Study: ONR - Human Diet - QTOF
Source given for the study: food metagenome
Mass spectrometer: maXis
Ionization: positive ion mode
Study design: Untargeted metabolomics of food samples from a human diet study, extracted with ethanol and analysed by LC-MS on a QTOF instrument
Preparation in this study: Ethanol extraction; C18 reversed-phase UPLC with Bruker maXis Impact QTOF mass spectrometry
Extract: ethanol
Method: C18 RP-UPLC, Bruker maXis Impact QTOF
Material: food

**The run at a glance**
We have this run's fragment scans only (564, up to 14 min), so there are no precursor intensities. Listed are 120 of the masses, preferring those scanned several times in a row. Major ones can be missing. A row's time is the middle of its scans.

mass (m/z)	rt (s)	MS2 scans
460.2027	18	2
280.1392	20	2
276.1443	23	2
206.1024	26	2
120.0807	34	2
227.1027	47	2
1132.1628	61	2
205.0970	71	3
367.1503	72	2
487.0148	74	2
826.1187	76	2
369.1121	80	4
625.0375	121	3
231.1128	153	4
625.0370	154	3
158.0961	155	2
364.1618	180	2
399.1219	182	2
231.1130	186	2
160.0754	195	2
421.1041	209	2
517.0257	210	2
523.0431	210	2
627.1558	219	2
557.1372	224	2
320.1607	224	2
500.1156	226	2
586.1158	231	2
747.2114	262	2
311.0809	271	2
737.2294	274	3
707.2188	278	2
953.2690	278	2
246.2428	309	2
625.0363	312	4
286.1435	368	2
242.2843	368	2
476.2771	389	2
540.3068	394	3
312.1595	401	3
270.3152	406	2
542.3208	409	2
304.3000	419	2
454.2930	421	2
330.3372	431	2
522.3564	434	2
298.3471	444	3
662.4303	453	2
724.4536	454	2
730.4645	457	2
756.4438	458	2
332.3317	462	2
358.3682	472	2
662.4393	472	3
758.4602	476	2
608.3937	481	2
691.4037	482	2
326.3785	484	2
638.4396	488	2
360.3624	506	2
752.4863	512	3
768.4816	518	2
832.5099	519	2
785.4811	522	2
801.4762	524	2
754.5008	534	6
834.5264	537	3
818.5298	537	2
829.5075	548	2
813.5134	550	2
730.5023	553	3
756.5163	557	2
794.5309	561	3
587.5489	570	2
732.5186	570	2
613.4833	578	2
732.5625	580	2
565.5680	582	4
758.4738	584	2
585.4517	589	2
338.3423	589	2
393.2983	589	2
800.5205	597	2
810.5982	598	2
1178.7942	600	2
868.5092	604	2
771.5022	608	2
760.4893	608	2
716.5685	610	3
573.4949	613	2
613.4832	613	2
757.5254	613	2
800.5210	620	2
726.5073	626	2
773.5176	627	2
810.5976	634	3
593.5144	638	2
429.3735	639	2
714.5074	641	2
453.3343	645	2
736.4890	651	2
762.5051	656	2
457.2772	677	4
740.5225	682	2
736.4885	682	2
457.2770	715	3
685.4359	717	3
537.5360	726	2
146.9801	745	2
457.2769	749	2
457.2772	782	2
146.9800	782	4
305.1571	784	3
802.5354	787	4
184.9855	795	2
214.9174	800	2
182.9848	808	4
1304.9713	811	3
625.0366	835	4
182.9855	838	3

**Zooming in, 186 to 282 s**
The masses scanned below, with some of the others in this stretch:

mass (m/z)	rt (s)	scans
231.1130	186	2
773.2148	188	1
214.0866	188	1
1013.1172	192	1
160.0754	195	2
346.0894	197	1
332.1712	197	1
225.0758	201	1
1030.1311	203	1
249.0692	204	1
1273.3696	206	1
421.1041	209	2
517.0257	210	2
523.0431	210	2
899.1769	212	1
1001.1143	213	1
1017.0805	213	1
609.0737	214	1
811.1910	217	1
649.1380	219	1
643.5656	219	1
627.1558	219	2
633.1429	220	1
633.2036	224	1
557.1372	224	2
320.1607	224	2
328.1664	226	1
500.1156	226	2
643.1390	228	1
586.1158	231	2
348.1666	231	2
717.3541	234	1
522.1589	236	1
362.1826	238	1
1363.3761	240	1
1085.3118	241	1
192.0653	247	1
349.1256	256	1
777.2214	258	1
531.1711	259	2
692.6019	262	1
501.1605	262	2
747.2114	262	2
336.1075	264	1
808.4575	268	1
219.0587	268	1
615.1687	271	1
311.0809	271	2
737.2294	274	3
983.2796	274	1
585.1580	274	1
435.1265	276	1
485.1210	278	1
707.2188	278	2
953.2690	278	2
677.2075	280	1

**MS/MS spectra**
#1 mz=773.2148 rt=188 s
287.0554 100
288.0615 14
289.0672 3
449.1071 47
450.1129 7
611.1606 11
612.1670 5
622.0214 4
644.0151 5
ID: Ion formula C33H41O21+; adduct and structure open. Likely class: Flavonoids.
Peak assignments: m/z 287.0554 C15H11O6+; m/z 449.1071 C21H21O11+; m/z 611.1606 C27H31O16+ (C6H10O5 lost)

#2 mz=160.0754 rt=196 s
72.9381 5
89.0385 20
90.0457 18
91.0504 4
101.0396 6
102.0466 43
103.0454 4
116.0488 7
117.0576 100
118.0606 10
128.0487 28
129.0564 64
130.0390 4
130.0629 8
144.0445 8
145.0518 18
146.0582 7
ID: Ion formula C10H10NO+; adduct and structure open.
Possible structures for C10H10NO [M]+ (probability): 1-methoxyquinolin-1-ium, CO[n+]1cccc2ccccc21 0.10; something else 0.90
Peak assignments: m/z 89.0385 C7H5+ (C3H5NO lost); m/z 90.0457 C7H6+•; m/z 102.0466 C8H6+•; m/z 116.0488 C8H6N+ (C2H4O lost); m/z 117.0576 C8H7N+•; m/z 128.0487 C9H6N+ (CH4O lost); m/z 129.0564 C9H7N+•; m/z 144.0445 C9H6NO+ (CH4 lost); m/z 145.0518 C9H7NO+•

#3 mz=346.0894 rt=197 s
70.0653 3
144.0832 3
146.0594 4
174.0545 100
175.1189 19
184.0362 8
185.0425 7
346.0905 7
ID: Candidate ion formulas, none certain: C15H17NNaO7+, score 0.13.

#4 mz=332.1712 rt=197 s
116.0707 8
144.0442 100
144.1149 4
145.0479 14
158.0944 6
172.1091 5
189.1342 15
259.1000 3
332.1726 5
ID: Likely formula C16H21N5O3 ([M+H]+, ion C16H22N5O3+).
Possible structures for C16H21N5O3 [M+H]+ (probability): CN(CCCC(NC(=O)c1c[nH]c2ccccc12)C(=O)O)C(=N)N (in silico) 0.07; CN=C(N)NCCCC(NC(=O)c1c[nH]c2ccccc12)C(=O)O (in silico) 0.03; something else 0.90
Peak assignments: m/z 116.0707 C5H10NO2+; m/z 144.0442 C9H6NO+ (C7H16N4O2 lost); m/z 189.1342 C7H17N4O2+ (C9H5NO lost); m/z 332.1726 precursor

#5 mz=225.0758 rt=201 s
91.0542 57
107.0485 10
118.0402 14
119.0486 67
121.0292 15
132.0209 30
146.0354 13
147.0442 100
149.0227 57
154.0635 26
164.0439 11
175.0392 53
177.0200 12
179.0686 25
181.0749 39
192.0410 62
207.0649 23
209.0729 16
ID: Formula C11H12O5, ion [M+H]+. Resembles Sinapic acid (COc1cc(C=CC(=O)O)cc(OC)c1O) but not peak for peak; possibly an isomer. Compound class: Phenylpropanoids and polyketides > Cinnamic acids and derivatives.
Peak assignments: m/z 91.0542 C7H7+ (C4H6O5 lost); m/z 107.0485 C7H7O+ (C4H6O4 lost); m/z 119.0486 C8H7O+ (C3H6O4 lost); m/z 121.0292 C7H5O2+ (C4H8O3 lost); m/z 146.0354 C9H6O2+•; m/z 147.0442 C9H7O2+ (C2H6O3 lost); m/z 149.0227 C8H5O3+ (C3H8O2 lost); m/z 175.0392 C10H7O3+; m/z 192.0410 C10H8O4+•; m/z 207.0649 C11H11O4+ (H2O lost)

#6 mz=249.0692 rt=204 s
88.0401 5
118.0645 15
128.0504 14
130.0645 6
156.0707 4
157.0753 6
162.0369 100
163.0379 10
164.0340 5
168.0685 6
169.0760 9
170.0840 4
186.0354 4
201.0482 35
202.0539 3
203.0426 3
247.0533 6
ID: Likely formula C12H12N2O2S ([M+H]+, ion C12H13N2O2S+).
Peak assignments: m/z 88.0401 C3H6NO2+ (C9H7NS lost); m/z 118.0645 C8H8N+ (C4H5NO2S lost); m/z 130.0645 C9H8N+ (C3H5NO2S lost); m/z 157.0753 C10H9N2+ (C2H4O2S lost); m/z 162.0369 C9H8NS+ (C3H5NO2 lost); m/z 169.0760 C11H9N2+ (CH4O2S lost); m/z 201.0482 C11H9N2S+ (CH4O2 lost)

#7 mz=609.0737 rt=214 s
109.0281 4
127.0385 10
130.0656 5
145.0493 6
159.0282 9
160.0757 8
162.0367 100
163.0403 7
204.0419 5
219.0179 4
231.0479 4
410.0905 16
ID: Small ions: 145.0493 C6H9O4+, 127.0385 C6H7O3+.

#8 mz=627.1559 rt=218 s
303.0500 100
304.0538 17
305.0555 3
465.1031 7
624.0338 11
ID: Ion formula C27H31O17+; adduct and structure open. Likely class: Flavonoids.
Possible structures (probability): Delphinidin 3,5-diglucoside, OCC1OC(Oc2cc3c(OC4OC(CO)C(O)C(O)C4O)cc(O)cc3[o+]c2-c2cc(O)c(O)c(O)c2)C(O)C(O)C1O as [M]+ 0.18; q-Gal-glu, O=c1c(OC2OC(CO)C(O)C(O)C2O)c(-c2ccc(O)c(O)c2)oc2cc(OC3OC(CO)C(O)C(O)C3O)cc(O)c12 as [M+H]+ 0.08; something else 0.74
Peak assignments: m/z 303.0500 C15H11O7+; m/z 465.1031 C21H21O12+ (C6H10O5 lost)

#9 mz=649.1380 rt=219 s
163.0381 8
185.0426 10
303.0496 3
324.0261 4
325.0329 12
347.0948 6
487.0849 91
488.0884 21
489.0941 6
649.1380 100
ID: Tentatively q-Gal-glu, O=c1c(OC2OC(CO)C(O)C(O)C2O)c(-c2ccc(O)c(O)c2)oc2cc(OC3OC(CO)C(O)C(O)C3O)cc(O)c12 or a related isomer (C27H30O17, [M+Na]+). Likely class: Flavonoids.
Peak assignments: m/z 163.0381 C9H7O3+; m/z 185.0426 C6H10NaO5+; m/z 325.0329 C17H9O7+; m/z 347.0948 C12H20NaO10+; m/z 487.0849 C21H20NaO12+ (C6H10O5 lost); m/z 649.1380 precursor

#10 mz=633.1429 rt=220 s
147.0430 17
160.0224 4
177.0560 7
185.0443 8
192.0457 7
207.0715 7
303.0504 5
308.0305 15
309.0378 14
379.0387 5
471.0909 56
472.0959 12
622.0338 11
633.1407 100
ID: [M+Na]+ of C27H30O16; probably kaempferol 3,7-di-O-glucoside, O=c1c(OC2OC(CO)C(O)C(O)C2O)c(-c2ccc(O)cc2)oc2cc(OC3OC(CO)C(O)C(O)C3O)cc(O)c12 or a near isomer. Likely class: Flavonoids.
Possible structures for C27H30O16 [M+Na]+ (probability): kaempferol 3,7-di-O-glucoside, O=c1c(OC2OC(CO)C(O)C(O)C2O)c(-c2ccc(O)cc2)oc2cc(OC3OC(CO)C(O)C(O)C3O)cc(O)c12 0.14; Kaempferol 3,4'-diglucoside, O=c1c(OC2OC(CO)C(O)C(O)C2O)c(-c2ccc(OC3OC(CO)C(O)C(O)C3O)cc2)oc2cc(O)cc(O)c12 0.05; something else 0.81
Peak assignments: m/z 147.0430 C9H7O2+; m/z 185.0443 C8H9O5+; m/z 303.0504 C15H11O7+; m/z 471.0909 C23H19O11+; m/z 633.1407 precursor

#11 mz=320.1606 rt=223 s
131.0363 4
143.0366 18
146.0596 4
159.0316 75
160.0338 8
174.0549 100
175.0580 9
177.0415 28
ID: Ion formula probably C16H22N3O4+. This ion alone may not settle the call.
Peak assignments: m/z 143.0366 C9H5NO+•; m/z 159.0316 C9H5NO2+•; m/z 174.0549 C10H8NO2+ (C6H14N2O2 lost); m/z 177.0415 C9H7NO3+•

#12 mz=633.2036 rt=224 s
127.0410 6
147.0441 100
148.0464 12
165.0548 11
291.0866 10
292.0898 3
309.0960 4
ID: Ion formula probably C27H37O17+.
Peak assignments: m/z 147.0441 C9H7O2+; m/z 165.0548 C9H9O3+; m/z 291.0866 C15H15O6+; m/z 309.0960 C15H17O7+

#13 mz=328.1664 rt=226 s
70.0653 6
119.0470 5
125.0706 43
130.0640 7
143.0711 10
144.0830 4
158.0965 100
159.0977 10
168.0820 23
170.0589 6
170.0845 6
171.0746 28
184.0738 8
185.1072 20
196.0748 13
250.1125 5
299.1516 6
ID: Likely formula C18H21N3O3 ([M+H]+, ion C18H22N3O3+). Likely class: Harmala alkaloids.
Possible structures for C18H21N3O3 [M+H]+ (probability): CC1NC(C(=O)N2CCCC2C(=O)O)Cc2c1[nH]c1ccccc21 (in silico) 0.17; something else 0.83
Peak assignments: m/z 70.0653 C4H8N+; m/z 125.0706 C6H9N2O+; m/z 130.0640 C9H8N+ (C9H14N2O3 lost); m/z 158.0965 C11H12N+ (C7H10N2O3 lost); m/z 170.0589 C11H8NO+ (C7H14N2O2 lost); m/z 185.1072 C12H13N2+ (C6H9NO3 lost); m/z 196.0748 C13H10NO+ (C5H12N2O2 lost)

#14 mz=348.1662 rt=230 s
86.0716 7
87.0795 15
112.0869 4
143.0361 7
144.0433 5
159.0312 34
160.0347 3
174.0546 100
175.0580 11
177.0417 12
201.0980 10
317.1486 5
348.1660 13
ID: Likely formula C16H21N5O4 ([M+H]+, ion C16H22N5O4+). Likely class: Carboxylic acids and derivatives.
Peak assignments: m/z 86.0716 C3H8N3+; m/z 87.0795 C5H11O+; m/z 112.0869 C5H10N3+; m/z 144.0433 C9H6NO+; m/z 159.0312 C9H5NO2+•; m/z 174.0546 C10H8NO2+ (C6H14N4O2 lost); m/z 177.0417 C9H7NO3+•; m/z 201.0980 C7H13N4O3+ (C9H9NO lost); m/z 348.1660 precursor

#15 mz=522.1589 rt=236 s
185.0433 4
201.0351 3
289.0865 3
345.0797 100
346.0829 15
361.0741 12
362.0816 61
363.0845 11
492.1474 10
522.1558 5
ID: Likely formula C22H29NO12 ([M+Na]+, ion C22H29NNaO12+).
Possible structures for C22H29NO12 [M+Na]+ (probability): COn1cc(CC2(O)C(=O)OC(C(CO)OC3OC(CO)C(O)C(O)C3O)C2O)c2ccccc21 0.44; COn1cc(CC2(O)C(=O)OC(C(O)COC3OC(CO)C(O)C(O)C3O)C2O)c2ccccc21 (in silico) 0.04; something else 0.52
Peak assignments: m/z 345.0797 C12H18NaO10+ (C10H11NO2 lost); m/z 361.0741 C12H18NaO11+ (C10H11NO lost); m/z 492.1474 C21H27NNaO11+ (CH2O lost); m/z 522.1558 precursor

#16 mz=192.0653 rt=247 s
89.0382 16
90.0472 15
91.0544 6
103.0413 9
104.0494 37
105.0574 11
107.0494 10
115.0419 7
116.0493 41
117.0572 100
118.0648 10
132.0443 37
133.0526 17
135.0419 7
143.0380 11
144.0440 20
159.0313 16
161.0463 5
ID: [M+H]+ of C10H9NO3; best candidate, uncertain: 1-Methoxyindole-3-carboxylic acid, COn1cc(C(=O)O)c2ccccc21. Likely class: Indoles and derivatives.
Possible structures for C10H9NO3 [M+H]+ (probability): 1-Methoxyindole-3-carboxylic acid, COn1cc(C(=O)O)c2ccccc21 0.64; something else 0.36
Peak assignments: m/z 89.0382 C7H5+ (C3H5NO3 lost); m/z 90.0472 C7H6+•; m/z 91.0544 C7H7+ (C3H3NO3 lost); m/z 104.0494 C7H6N+ (C3H4O3 lost); m/z 105.0574 C7H7N+•; m/z 107.0494 C7H7O+ (C3H3NO2 lost); m/z 116.0493 C8H6N+ (C2H4O3 lost); m/z 117.0572 C8H7N+•; m/z 118.0648 C8H8N+ (C2H2O3 lost); m/z 132.0443 C8H6NO+ (C2H4O2 lost); m/z 133.0526 C8H7NO+•; m/z 144.0440 C9H6NO+ (CH4O2 lost); m/z 159.0313 C9H5NO2+•

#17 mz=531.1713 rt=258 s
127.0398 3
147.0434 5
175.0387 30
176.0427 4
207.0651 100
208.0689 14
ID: Ion formula C23H31O14+; adduct and structure open. Likely class: Cinnamic acids and derivatives.
Peak assignments: m/z 147.0434 C9H7O2+; m/z 175.0387 C10H7O3+; m/z 207.0651 C11H11O4+

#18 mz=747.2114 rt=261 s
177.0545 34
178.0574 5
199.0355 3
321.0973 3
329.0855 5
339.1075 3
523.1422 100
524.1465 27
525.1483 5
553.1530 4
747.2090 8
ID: Likely formula C33H40O18 ([M+Na]+, ion C33H40NaO18+). Likely class: Cinnamic acids and derivatives.
Possible structures for C33H40O18 [M+Na]+ (probability): 2-Feruloyl-1-sinapoylgentiobiose, COc1cc(C=CC(=O)OC2C(OC(=O)C=Cc3cc(OC)c(O)c(OC)c3)OC(COC3OC(CO)C(O)C(O)C3O)C(O)C2O)ccc1O 0.14; something else 0.86
Peak assignments: m/z 177.0545 C10H9O3+; m/z 329.0855 C14H17O9+; m/z 747.2090 precursor

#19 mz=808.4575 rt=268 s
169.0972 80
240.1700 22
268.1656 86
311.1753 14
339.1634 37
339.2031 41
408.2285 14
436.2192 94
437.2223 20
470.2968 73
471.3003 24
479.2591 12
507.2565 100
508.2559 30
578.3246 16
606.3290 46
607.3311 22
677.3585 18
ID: Small ions: 169.0972 C8H13N2O2+.

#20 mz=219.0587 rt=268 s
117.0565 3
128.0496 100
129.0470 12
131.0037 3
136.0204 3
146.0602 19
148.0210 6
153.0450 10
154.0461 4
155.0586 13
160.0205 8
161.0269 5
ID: Ion formula probably C11H11N2OS+.
Possible structures for C11H10N2OS [M+H]+ (probability): 2-quinolin-2-ylsulfanylacetamide, NC(=O)CSc1ccc2ccccc2n1 0.10; 3-(Isothiocyanatomethyl)-1-methoxy-1H-indole, COn1cc(CN=C=S)c2ccccc21 0.08; something else 0.82
Peak assignments: m/z 128.0496 C9H6N+ (C2H5NOS lost); m/z 146.0602 C9H8NO+ (C2H3NS lost); m/z 148.0210 C8H6NS+ (C3H5NO lost); m/z 160.0205 C9H6NS+ (C2H5NO lost)

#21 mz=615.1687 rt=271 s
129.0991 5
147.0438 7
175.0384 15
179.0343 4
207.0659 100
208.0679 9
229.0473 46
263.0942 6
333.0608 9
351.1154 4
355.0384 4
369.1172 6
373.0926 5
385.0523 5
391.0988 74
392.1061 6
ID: Tentatively Disinapoyl Hexoside, COc1cc(C=CC(=O)OC2OC(CO)C(O)C(O)C2OC(=O)C=Cc2cc(OC)c(O)c(OC)c2)cc(OC)c1O or a related isomer (C28H32O14, [M+Na]+). Likely class: Cinnamic acids and derivatives.
Peak assignments: m/z 147.0438 C9H7O2+; m/z 175.0384 C10H7O3+; m/z 179.0343 C9H7O4+; m/z 207.0659 C11H11O4+; m/z 229.0473 C11H10NaO4+; m/z 333.0608 C16H13O8+; m/z 369.1172 C17H21O9+; m/z 373.0926 C19H17O8+; m/z 385.0523 C17H14NaO9+; m/z 391.0988 C17H20NaO9+

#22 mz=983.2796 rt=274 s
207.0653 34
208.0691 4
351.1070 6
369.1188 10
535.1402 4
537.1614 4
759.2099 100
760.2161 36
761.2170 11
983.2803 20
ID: Likely formula C45H52O23 ([M+Na]+, ion C45H52NaO23+). Likely class: Cinnamic acids and derivatives.
Possible structures for C45H52O23 [M+Na]+ (probability): COc1cc(C=CC(=O)OC2OC(COC3OC(CO)C(O)C(O)C3OC(=O)C=Cc3cc(OC)c(O)c(OC)c3)C(O)C(O)C2OC(=O)C=Cc2cc(OC)c(O)c(OC)c2)cc(OC)c1O 0.45; something else 0.55
Peak assignments: m/z 207.0653 C11H11O4+; m/z 351.1070 C17H19O8+; m/z 369.1188 C17H21O9+; m/z 983.2803 precursor

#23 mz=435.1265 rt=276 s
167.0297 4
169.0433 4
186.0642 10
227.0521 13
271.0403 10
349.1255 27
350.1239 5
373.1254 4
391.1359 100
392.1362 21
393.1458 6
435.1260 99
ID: Likely formula C19H24O10 ([M+Na]+, ion C19H24NaO10+).
Possible structures for C19H24O10 [M+Na]+ (probability): C=CCc1ccc(OC2OC(COC(=O)CC(=O)O)C(O)C(O)C2O)c(OC)c1 0.45; something else 0.55
Peak assignments: m/z 227.0521 C8H12NaO6+; m/z 349.1255 C16H22NaO7+ (C3H2O3 lost); m/z 391.1359 C18H24NaO8+ (CO2 lost); m/z 435.1260 precursor

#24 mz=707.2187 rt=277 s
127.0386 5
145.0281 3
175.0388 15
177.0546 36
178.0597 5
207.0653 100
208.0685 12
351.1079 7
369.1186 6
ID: Ion formula C33H39O17+; adduct and structure open. Likely class: Cinnamic acids and derivatives.
Possible structures for C33H40O18 [M+H-H2O]+ (probability): 2-Feruloyl-1-sinapoylgentiobiose, COc1cc(C=CC(=O)OC2C(OC(=O)C=Cc3cc(OC)c(O)c(OC)c3)OC(COC3OC(CO)C(O)C(O)C3O)C(O)C2O)ccc1O 0.06; Arillanin A, COc1cc(C=CC(=O)OC2C(O)C(CO)OC2(CO)OC2OC(COC(=O)C=Cc3cc(OC)c(O)c(OC)c3)C(O)C(O)C2O)ccc1O 0.04; COc1cc(C=CC(=O)OC2C(O)C(CO)OC(OC3(CO)OC(COC(=O)C=Cc4cc(OC)c(O)c(OC)c4)C(O)C3O)C2O)ccc1O 0.03; something else 0.87
Peak assignments: m/z 127.0386 C6H7O3+; m/z 175.0388 C10H7O3+; m/z 177.0546 C10H9O3+; m/z 207.0653 C11H11O4+; m/z 351.1079 C17H19O8+; m/z 369.1186 C17H21O9+

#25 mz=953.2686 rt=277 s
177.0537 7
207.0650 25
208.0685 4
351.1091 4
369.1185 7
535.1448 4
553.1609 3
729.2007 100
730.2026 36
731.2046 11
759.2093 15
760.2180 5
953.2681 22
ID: Likely formula C44H50O22 ([M+Na]+, ion C44H50NaO22+). Likely class: Cinnamic acids and derivatives.
Possible structures for C44H50O22 [M+Na]+ (probability): 2-Feruloyl-1,2'-disinapoylgentiobiose, COc1cc(C=CC(=O)OC2C(OC(=O)C=Cc3cc(OC)c(O)c(OC)c3)OC(COC3OC(CO)C(O)C(O)C3OC(=O)C=Cc3cc(OC)c(O)c(OC)c3)C(O)C2O)ccc1O 0.21; COc1cc(C=CC(=O)OC2C(OC(=O)C=Cc3cc(OC)c(O)c(OC)c3)OC(COC3OC(COC(=O)C=Cc4cc(OC)c(O)c(OC)c4)C(O)C(O)C3O)C(O)C2O)ccc1O (in silico) 0.05; COc1cc(C=CC(=O)OC2C(OCC3OC(OC(=O)C=Cc4cc(OC)c(O)c(OC)c4)C(OC(=O)C=Cc4cc(OC)c(O)c(OC)c4)C(O)C3O)OC(CO)C(O)C2O)ccc1O (in silico) 0.04; something else 0.70
Peak assignments: m/z 177.0537 C10H9O3+; m/z 207.0650 C11H11O4+; m/z 369.1185 C17H21O9+; m/z 535.1448 C25H27O13+; m/z 759.2093 C34H40NaO18+ (C10H10O4 lost); m/z 953.2681 precursor

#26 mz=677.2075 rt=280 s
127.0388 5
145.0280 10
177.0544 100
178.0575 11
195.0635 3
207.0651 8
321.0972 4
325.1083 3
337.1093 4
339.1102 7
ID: helonioside A, COc1cc(C=CC(=O)OCC2OC(CO)(OC3OC(CO)C(O)C(O)C3O)C(OC(=O)C=Cc3ccc(O)c(OC)c3)C2O)ccc1O or a close isomer (C32H38O17, [M+H-H2O]+). Likely class: Cinnamic acids and derivatives.
Peak assignments: m/z 127.0388 C6H7O3+; m/z 145.0280 C9H5O2+; m/z 177.0544 C10H9O3+; m/z 207.0651 C11H11O4+

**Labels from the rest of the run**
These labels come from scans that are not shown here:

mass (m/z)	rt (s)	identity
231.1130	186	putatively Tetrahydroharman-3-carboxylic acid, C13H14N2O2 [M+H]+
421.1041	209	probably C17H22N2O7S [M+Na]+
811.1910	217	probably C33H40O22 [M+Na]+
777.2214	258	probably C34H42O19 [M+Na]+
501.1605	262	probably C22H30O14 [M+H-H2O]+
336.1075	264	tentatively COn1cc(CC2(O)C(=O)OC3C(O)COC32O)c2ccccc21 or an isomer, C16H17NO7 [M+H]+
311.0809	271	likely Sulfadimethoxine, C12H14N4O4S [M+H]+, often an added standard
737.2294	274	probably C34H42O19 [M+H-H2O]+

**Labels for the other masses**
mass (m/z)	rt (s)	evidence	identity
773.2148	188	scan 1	C33H41O21+
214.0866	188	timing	probably [M+H-NH3]+ of the molecule that gives 231.1130 (putatively Tetrahydroharman-3-carboxylic acid)
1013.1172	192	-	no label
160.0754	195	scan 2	C10H10NO+
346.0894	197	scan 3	no label
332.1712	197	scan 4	probably C16H21N5O3 [M+H]+
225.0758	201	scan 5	tentatively Sinapic acid or an isomer, C11H12O5 [M+H]+
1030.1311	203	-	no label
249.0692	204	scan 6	probably C12H12N2O2S [M+H]+
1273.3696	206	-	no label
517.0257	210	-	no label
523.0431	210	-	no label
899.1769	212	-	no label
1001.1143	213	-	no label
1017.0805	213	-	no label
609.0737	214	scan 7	no label
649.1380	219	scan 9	tentatively q-Gal-glu or an isomer, C27H30O17 [M+Na]+
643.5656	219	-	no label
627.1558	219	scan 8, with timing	probably [M+H]+ of the molecule that gives 649.1380 (tentatively q-Gal-glu or an isomer)
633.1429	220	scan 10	likely kaempferol 3,7-di-O-glucoside or an isomer, C27H30O16 [M+Na]+
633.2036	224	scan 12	tentatively C27H37O17+
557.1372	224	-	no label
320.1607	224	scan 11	tentatively C16H22N3O4+
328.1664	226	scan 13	probably C18H21N3O3 [M+H]+
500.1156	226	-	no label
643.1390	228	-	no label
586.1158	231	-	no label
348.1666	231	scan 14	probably C16H21N5O4 [M+H]+
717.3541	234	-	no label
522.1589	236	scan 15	probably C22H29NO12 [M+Na]+
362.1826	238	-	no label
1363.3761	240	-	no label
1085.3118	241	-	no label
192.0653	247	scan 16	tentatively 1-Methoxyindole-3-carboxylic acid, C10H9NO3 [M+H]+
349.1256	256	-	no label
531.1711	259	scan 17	C23H31O14+
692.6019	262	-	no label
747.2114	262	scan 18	probably C33H40O18 [M+Na]+
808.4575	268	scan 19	no label
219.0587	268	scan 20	tentatively C11H11N2OS+
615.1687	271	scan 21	tentatively Disinapoyl Hexoside or an isomer, C28H32O14 [M+Na]+
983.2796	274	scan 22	probably C45H52O23 [M+Na]+
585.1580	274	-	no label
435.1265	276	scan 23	probably C19H24O10 [M+Na]+
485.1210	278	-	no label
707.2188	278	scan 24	C33H39O17+
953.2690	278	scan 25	probably C44H50O22 [M+Na]+
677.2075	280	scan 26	helonioside A or an isomer, C32H38O17 [M+H-H2O]+

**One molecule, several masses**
- At 186 s, 2 masses probably come from one molecule, putatively Tetrahydroharman-3-carboxylic acid (C13H14N2O2): 231.1130 [M+H]+ and 214.0866 [M+H-NH3]+.
- At 219 s, 2 masses probably come from one molecule, tentatively q-Gal-glu or an isomer (C27H30O17): 649.1380 [M+Na]+ and 627.1558 [M+H]+.